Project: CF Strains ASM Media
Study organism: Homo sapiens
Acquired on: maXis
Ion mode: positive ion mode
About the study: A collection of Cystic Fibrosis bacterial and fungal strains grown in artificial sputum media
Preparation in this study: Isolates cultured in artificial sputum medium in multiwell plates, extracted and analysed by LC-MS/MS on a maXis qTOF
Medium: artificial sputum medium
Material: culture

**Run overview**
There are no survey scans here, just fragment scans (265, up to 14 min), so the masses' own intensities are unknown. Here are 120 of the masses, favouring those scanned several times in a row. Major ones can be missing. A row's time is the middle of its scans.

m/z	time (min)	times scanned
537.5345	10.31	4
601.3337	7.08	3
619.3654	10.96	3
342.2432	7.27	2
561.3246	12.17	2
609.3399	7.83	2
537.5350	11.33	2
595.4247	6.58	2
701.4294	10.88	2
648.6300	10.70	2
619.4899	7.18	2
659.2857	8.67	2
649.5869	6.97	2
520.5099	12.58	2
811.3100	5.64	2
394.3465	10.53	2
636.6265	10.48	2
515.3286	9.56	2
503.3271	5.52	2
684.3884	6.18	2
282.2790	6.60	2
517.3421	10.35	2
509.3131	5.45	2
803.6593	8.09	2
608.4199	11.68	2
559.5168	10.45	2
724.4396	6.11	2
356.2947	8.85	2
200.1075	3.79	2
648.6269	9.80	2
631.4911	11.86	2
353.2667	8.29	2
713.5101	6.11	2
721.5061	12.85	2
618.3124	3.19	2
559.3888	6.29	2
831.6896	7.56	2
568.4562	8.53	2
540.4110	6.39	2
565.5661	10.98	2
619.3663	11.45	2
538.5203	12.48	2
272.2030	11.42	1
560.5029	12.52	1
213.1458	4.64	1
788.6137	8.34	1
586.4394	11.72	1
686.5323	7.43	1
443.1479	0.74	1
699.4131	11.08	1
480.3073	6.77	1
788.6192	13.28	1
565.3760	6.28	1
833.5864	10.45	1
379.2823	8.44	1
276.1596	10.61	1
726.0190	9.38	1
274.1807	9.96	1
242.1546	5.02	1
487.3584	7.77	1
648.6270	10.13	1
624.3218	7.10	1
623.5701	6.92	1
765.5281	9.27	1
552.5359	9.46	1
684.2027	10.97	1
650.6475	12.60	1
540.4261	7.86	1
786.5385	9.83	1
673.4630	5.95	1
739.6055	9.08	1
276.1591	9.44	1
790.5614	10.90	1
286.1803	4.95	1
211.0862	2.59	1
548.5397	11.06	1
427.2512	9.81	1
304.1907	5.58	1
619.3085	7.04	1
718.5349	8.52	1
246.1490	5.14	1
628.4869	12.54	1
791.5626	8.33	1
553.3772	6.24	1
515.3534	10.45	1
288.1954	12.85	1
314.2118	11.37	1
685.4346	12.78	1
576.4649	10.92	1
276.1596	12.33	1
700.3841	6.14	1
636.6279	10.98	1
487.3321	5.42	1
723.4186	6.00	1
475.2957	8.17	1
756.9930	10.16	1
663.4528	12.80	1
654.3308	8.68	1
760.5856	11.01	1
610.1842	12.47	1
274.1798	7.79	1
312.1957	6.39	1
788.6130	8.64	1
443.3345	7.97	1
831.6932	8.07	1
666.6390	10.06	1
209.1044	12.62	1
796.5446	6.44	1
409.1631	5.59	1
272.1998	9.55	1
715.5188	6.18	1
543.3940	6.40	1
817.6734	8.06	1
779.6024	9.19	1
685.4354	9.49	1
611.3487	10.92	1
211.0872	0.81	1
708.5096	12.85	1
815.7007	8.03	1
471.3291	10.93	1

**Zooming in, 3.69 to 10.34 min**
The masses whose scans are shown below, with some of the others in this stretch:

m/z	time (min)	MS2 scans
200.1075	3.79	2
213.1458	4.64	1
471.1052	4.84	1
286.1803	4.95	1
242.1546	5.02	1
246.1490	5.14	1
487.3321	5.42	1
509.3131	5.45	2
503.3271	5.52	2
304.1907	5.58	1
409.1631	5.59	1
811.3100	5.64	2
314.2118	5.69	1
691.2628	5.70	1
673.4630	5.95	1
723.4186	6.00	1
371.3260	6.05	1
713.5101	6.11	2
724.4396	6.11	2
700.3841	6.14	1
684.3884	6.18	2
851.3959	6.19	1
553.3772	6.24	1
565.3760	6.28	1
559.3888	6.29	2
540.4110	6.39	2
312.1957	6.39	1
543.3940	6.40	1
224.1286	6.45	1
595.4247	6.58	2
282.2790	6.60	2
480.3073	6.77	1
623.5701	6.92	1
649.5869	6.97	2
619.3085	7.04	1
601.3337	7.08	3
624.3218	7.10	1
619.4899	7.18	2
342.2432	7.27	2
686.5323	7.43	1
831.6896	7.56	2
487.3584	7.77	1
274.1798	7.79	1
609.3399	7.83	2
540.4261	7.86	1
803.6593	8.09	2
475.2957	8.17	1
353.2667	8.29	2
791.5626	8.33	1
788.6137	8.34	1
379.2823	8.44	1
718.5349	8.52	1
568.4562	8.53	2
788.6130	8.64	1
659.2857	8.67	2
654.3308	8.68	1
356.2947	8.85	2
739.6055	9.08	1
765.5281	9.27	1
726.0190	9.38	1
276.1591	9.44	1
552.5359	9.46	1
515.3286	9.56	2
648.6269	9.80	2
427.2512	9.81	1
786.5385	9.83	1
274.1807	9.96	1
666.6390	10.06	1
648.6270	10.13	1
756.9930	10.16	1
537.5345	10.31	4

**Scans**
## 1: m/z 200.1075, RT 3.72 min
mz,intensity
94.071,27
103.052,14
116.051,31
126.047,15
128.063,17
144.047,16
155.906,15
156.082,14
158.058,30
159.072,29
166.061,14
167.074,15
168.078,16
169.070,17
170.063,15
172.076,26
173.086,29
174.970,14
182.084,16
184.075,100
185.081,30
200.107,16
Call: Precursor loses C2H4 to 172.076. Small ions: 156.082 C11H10N+.

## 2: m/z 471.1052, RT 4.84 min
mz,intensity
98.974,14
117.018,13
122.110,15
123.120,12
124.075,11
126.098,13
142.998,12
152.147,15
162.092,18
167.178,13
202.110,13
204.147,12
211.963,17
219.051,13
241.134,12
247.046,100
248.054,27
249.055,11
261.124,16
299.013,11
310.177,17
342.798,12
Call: Tentative composition C26H16N4NaO4+. This ion alone may not settle the call.

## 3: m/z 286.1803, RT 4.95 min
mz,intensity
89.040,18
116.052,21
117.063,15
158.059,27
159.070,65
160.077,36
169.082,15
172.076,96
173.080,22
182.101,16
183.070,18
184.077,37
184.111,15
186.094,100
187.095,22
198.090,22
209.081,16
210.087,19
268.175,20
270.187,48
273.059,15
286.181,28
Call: No confident match or formula.

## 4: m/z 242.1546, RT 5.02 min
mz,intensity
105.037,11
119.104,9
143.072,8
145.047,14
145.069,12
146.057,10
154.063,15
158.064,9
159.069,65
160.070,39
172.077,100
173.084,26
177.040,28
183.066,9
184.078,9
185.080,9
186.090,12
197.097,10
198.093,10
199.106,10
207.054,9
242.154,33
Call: Ion formula C16H20NO+; adduct and structure open.

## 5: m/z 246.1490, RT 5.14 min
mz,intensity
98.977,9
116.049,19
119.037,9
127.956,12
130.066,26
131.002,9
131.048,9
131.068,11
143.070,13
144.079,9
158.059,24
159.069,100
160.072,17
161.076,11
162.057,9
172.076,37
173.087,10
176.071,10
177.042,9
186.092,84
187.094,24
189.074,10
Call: C15H20NO2+; most likely C15H19NO2 as [M+H]+. No structure assigned. Likely class: Quinolines and derivatives.
Chance of each structure for C15H19NO2 [M+H]+: 2-(4-ethoxybutyl)-1H-quinolin-4-one, CCOCCCCc1cc(=O)c2ccccc2[nH]1 (10%) | something else (90%)
Fragment ions: m/z 116.049 C8H6N+ | m/z 130.066 C9H8N+ | m/z 131.048 C9H7O+ | m/z 144.079 C10H10N+ | m/z 158.059 C10H8NO+ loss of C5H12O | m/z 172.076 C11H10NO+ loss of C4H10O | m/z 176.071 C10H10NO2+ loss of C5H10 | m/z 186.092 C12H12NO+ loss of C3H8O

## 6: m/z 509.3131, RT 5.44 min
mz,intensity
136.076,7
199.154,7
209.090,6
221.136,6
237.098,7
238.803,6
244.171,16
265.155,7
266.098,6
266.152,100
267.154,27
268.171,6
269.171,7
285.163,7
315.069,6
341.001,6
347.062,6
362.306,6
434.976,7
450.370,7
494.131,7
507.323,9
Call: Tentative composition C32H42N2NaO2+. A better scan would help confirm this.
Fragment ions: m/z 136.076 C8H10NO+ | m/z 237.098 C13H14N2NaO+ | m/z 244.171 C16H22NO+ | m/z 265.155 C17H22NaO+ | m/z 266.098 C20H12N+ | m/z 266.152 C16H21NNaO+ | m/z 268.171 C18H22NO+

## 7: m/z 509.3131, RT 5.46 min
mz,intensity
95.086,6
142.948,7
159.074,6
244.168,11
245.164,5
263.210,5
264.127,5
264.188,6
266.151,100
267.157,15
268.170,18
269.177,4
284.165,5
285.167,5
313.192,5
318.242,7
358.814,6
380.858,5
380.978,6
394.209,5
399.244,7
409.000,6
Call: Tentative composition C32H42N2NaO2+. A better scan would help confirm this.
Fragment ions: m/z 95.086 C7H11+ | m/z 244.168 C14H23NNaO+ | m/z 266.151 C16H21NNaO+ | m/z 268.170 C18H22NO+ | m/z 284.165 C18H22NO2+

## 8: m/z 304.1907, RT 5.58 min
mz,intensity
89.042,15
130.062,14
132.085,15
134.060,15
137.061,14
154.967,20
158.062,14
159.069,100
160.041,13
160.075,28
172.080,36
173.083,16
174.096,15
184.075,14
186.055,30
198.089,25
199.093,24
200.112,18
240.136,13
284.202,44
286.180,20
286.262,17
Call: Ion formula C18H26NO3+; adduct and structure open. Some main peaks are unassigned, so the spectrum may be mixed.

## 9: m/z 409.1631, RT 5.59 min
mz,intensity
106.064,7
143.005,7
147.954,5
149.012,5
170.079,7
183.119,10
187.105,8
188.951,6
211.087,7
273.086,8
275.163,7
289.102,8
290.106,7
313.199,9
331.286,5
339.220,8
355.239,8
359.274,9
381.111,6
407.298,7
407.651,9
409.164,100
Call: Tentative composition C22H26NaO6+. A better scan would help confirm this.

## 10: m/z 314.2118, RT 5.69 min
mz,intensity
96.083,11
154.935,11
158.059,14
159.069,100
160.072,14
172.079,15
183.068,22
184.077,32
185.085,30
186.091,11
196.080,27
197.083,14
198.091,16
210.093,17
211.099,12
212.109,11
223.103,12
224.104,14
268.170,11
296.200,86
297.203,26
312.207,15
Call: Ranked ion formulas (unconfirmed): C20H28NO2+, score 0.93. The first would be C20H27NO2 as [M+H]+. Under C20H28NO2+: assigned ions: 296.200 C20H26NO+, 268.170 C18H22NO+, 212.109 C14H14NO+, 198.091 C13H12NO+, 184.077 C12H10NO+, 158.059 C10H8NO+. Precursor loses H2O to 296.200, C2H6O to 268.170.

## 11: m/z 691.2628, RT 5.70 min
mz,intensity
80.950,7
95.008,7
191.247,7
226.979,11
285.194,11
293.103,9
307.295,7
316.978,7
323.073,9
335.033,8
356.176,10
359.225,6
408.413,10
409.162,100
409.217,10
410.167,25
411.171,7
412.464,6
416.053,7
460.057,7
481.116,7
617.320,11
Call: Ranked ion formulas (unconfirmed): C38H40N2NaO9+, score 0.27.

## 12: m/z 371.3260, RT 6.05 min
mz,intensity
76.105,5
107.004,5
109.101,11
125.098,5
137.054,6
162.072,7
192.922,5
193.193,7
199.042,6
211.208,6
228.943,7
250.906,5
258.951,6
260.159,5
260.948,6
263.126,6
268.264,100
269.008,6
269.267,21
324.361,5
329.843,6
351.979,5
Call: Tentative composition C21H43N2O3+.
Fragment ions: m/z 109.101 C8H13+ | m/z 268.264 C17H34NO+

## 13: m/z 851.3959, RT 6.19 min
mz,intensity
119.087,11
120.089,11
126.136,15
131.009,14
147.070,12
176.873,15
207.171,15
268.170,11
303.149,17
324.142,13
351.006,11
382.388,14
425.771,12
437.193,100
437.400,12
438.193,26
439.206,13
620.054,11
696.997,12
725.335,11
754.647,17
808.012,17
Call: Tentative composition C48H60NaO12+. A better scan would help confirm this.

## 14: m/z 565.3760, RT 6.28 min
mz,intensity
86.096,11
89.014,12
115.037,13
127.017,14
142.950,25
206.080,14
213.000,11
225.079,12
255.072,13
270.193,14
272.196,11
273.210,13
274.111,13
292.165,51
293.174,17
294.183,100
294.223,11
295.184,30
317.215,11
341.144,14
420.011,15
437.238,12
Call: Tentative composition C36H50N2NaO2+. This ion alone may not settle the call.
Fragment ions: m/z 86.096 C5H12N+ | m/z 292.165 C18H23NNaO+ | m/z 294.183 C18H25NNaO+ | m/z 294.223 C21H28N+

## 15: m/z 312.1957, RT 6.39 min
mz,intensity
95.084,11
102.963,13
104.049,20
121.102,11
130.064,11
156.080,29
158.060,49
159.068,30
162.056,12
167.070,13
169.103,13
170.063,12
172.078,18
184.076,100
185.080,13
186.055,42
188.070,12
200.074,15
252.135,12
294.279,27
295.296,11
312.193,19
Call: Ranked ion formulas (unconfirmed): C20H26NO2+, score 0.77. The first would be C20H25NO2 as [M+H]+. Under C20H26NO2+: peaks explained: 188.070 C11H10NO2+, 186.055 C11H8NO2+, 184.076 C12H10NO+, 158.060 C10H8NO+, 156.080 C11H10N+, 130.064 C9H8N+, 121.102 C9H13+, 104.049 C7H6N+.

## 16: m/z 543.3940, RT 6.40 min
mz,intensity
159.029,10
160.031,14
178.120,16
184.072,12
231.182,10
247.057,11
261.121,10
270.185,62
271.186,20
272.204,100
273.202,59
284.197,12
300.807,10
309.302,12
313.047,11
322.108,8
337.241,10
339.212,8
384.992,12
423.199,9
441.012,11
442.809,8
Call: Tentative composition C36H51N2O2+. A better scan would help confirm this. Some main peaks are unassigned, so the spectrum may be mixed.

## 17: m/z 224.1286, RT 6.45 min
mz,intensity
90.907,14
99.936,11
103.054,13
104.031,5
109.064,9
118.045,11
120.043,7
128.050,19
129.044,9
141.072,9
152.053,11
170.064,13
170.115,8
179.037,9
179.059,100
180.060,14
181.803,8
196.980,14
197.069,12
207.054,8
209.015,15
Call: Tentative composition C12H18NO3+.

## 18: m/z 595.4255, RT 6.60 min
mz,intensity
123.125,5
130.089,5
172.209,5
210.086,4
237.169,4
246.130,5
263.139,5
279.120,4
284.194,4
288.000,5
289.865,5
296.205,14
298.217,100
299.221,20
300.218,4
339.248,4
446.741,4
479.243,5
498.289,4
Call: Tentative composition C40H55N2O2+. A better scan would help confirm this.
Fragment ions: m/z 246.130 C18H16N+ | m/z 298.217 C20H28NO+

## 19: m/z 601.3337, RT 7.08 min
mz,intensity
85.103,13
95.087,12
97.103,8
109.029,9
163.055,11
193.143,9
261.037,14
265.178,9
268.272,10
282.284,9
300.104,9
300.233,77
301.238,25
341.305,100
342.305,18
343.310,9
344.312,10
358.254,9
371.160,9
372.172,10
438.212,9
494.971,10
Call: Tentatively the lipid LPI 18:0 (C27H53O12P, [M+H]+). A better scan would help confirm this.
Fragment ions: m/z 95.087 C7H11+ | m/z 109.029 C6H5O2+ | m/z 163.055 C13H7+ | m/z 193.143 C9H21O4+ | m/z 265.178 C16H25O3+ | m/z 341.305 C21H41O3+

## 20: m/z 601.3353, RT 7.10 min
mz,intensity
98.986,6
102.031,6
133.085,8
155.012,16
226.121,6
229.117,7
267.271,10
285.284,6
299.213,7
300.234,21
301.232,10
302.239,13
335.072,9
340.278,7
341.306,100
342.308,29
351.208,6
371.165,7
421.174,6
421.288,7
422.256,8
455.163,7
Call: Likely the lipid LPI 18:0 (C27H53O12P, [M+H]+).
Fragment ions: m/z 133.085 C6H13O3+ | m/z 335.072 C9H20O11P+ | m/z 341.306 C21H41O3+ | m/z 421.288 C25H42O3P+

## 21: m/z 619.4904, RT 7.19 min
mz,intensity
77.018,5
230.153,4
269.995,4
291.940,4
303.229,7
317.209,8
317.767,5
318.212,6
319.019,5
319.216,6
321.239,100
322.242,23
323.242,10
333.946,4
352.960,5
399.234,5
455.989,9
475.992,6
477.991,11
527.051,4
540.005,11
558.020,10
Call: Ion formula C36H68NaO6+; adduct and structure open. A better scan would help confirm this.
Fragment ions: m/z 303.229 C18H32NaO2+ | m/z 321.239 C18H34NaO3+ | m/z 323.242 C16H35O6+

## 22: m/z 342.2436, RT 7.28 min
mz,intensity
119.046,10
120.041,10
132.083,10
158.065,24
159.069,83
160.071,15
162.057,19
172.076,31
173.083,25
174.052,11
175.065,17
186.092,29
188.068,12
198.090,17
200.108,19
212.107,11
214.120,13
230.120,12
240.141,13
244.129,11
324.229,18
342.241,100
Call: Ion formula C22H32NO2+; adduct and structure open. A better scan would help confirm this.

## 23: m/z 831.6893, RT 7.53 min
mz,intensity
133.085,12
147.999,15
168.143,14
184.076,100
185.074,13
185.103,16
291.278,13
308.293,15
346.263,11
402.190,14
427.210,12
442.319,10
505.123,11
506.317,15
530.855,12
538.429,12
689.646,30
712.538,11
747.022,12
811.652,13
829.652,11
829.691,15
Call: Tentative composition C47H96N2O7P+. A better scan would help confirm this.

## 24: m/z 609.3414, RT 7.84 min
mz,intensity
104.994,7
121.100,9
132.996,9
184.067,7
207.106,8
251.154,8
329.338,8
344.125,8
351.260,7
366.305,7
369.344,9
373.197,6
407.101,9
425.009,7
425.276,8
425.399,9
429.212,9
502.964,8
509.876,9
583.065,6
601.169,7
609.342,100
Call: Tentative composition C34H50NaO8+. This ion alone may not settle the call.

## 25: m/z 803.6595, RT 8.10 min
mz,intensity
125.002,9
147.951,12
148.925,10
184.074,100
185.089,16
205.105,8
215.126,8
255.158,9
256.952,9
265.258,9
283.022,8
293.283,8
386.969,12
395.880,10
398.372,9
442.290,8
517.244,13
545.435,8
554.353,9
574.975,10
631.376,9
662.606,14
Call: Tentatively the lipid SM 40:1;O3 (C45H91N2O7P, [M+H]+). A better scan would help confirm this.
Fragment ions: m/z 215.126 C11H19O4+ | m/z 255.158 C14H23O4+ | m/z 293.283 C20H37O+ | m/z 442.290 C20H45NO7P+ | m/z 545.435 C31H62O5P+ | m/z 662.606 C42H80NO4+

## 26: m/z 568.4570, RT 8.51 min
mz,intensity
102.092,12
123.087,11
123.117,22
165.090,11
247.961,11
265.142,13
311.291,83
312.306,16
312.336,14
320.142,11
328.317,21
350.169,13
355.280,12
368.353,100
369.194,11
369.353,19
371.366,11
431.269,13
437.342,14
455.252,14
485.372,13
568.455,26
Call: Tentative composition C33H62NO6+. A better scan would help confirm this.

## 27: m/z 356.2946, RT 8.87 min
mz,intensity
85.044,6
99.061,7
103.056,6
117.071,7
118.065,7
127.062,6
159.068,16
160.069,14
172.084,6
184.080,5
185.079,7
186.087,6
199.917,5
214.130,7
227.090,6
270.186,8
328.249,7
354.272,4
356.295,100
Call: Tentative composition C24H38NO+. A better scan would help confirm this.

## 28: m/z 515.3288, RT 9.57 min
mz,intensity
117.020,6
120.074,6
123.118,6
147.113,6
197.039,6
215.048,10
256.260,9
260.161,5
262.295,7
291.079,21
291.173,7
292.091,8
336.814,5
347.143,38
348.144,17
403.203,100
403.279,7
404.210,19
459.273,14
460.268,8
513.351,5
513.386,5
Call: Tentative composition C31H48O4P+. A better scan would help confirm this.
Fragment ions: m/z 123.118 C9H15+ | m/z 291.079 C15H16O4P+ | m/z 347.143 C19H24O4P+ | m/z 403.203 C23H32O4P+

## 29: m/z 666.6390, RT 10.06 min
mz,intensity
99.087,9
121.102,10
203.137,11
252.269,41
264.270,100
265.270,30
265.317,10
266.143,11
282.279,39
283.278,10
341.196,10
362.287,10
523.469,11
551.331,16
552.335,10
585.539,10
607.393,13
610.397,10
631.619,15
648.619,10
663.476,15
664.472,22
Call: Likely the lipid Cer 42:1;O3 (C42H83NO4, [M+H]+).
Fragment ions: m/z 121.102 C9H13+ | m/z 252.269 C17H34N+ | m/z 264.270 C18H34N+ | m/z 282.279 C18H36NO+ | m/z 523.469 C33H63O4+

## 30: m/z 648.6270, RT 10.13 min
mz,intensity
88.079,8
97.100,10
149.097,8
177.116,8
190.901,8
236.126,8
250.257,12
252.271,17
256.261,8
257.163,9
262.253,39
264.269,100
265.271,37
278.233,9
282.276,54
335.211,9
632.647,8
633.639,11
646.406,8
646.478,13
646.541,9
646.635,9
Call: Appears at about the same time as scan 29, and together they fit one molecule, C42H83NO4, as [M+H]+ there and [M+H-H2O]+ here. That would make the ion C42H82NO3+.
Fragment ions: m/z 149.097 C10H13O+ | m/z 252.271 C17H34N+ | m/z 262.253 C18H32N+ | m/z 264.269 C18H34N+

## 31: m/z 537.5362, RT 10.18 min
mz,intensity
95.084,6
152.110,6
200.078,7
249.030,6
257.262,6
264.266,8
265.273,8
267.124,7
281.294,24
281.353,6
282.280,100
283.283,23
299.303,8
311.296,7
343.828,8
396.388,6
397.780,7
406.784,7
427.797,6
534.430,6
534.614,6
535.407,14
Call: Tentative composition C34H69N2O2+.
Chance of each structure for C34H68N2O2 [M+H]+: N-[2-(hexadecanoylamino)ethyl]hexadecanamide, CCCCCCCCCCCCCCCC(=O)NCCNC(=O)CCCCCCCCCCCCCCC (38%) | something else (62%)
Fragment ions: m/z 281.294 C18H37N2+ | m/z 282.280 C18H36NO+ | m/z 311.296 C20H39O2+

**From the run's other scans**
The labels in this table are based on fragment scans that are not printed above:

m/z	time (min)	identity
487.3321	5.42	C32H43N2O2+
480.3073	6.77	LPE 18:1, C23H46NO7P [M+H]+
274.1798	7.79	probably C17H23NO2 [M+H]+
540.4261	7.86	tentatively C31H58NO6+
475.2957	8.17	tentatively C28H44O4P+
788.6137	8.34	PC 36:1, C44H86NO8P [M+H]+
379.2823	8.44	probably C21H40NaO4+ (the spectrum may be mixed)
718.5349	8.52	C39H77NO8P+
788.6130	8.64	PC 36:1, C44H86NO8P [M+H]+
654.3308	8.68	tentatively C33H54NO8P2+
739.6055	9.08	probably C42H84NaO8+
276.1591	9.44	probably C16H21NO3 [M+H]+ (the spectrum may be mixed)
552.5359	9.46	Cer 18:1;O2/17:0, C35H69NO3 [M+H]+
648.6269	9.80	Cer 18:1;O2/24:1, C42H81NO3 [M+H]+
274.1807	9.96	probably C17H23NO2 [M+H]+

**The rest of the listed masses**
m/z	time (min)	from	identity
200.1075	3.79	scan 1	not assigned
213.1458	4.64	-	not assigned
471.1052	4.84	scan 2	tentatively C26H16N4NaO4+
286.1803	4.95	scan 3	not assigned
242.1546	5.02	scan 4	probably C16H20NO+
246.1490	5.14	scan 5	probably C15H19NO2 [M+H]+
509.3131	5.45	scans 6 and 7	tentatively C32H42N2NaO2+
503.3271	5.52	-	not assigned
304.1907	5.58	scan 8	probably C18H26NO3+ (the spectrum may be mixed)
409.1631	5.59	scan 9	tentatively C22H26NaO6+
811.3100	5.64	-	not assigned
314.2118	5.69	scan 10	not assigned
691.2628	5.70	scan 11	not assigned
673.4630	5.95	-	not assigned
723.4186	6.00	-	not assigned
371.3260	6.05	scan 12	tentatively C21H43N2O3+
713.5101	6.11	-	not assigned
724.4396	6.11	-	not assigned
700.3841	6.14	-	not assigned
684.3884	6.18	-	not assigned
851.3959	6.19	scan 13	tentatively C48H60NaO12+
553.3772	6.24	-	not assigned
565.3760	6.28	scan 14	tentatively C36H50N2NaO2+
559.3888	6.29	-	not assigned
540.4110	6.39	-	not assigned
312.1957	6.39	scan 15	not assigned
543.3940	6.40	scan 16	tentatively C36H51N2O2+ (the spectrum may be mixed)
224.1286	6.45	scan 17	tentatively C12H18NO3+
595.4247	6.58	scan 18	tentatively C40H55N2O2+
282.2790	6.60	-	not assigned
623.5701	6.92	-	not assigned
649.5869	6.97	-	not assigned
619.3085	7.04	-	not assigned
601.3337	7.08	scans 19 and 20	likely LPI 18:0, C27H53O12P [M+H]+
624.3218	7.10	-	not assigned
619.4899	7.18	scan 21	probably C36H68NaO6+
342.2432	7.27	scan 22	probably C22H32NO2+
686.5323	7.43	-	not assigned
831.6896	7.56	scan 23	tentatively C47H96N2O7P+
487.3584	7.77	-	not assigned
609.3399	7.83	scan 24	tentatively C34H50NaO8+
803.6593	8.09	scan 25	tentatively SM 40:1;O3, C45H91N2O7P [M+H]+
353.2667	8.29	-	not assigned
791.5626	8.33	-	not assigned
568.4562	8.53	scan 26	tentatively C33H62NO6+
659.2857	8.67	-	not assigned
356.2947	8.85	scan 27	tentatively C24H38NO+
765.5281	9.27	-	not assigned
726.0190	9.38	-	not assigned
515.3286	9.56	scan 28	tentatively C31H48O4P+
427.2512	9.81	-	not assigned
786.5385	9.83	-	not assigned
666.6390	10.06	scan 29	likely Cer 42:1;O3, C42H83NO4 [M+H]+
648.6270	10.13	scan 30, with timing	probably [M+H-H2O]+ of the molecule that gives 666.6390 (likely Cer 42:1;O3)
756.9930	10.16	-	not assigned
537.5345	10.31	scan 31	tentatively C34H69N2O2+

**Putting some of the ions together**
- At 10.06 min, 2 masses probably come from one molecule, likely Cer 42:1;O3 (C42H83NO4): 666.6390 [M+H]+ and 648.6270 [M+H-H2O]+.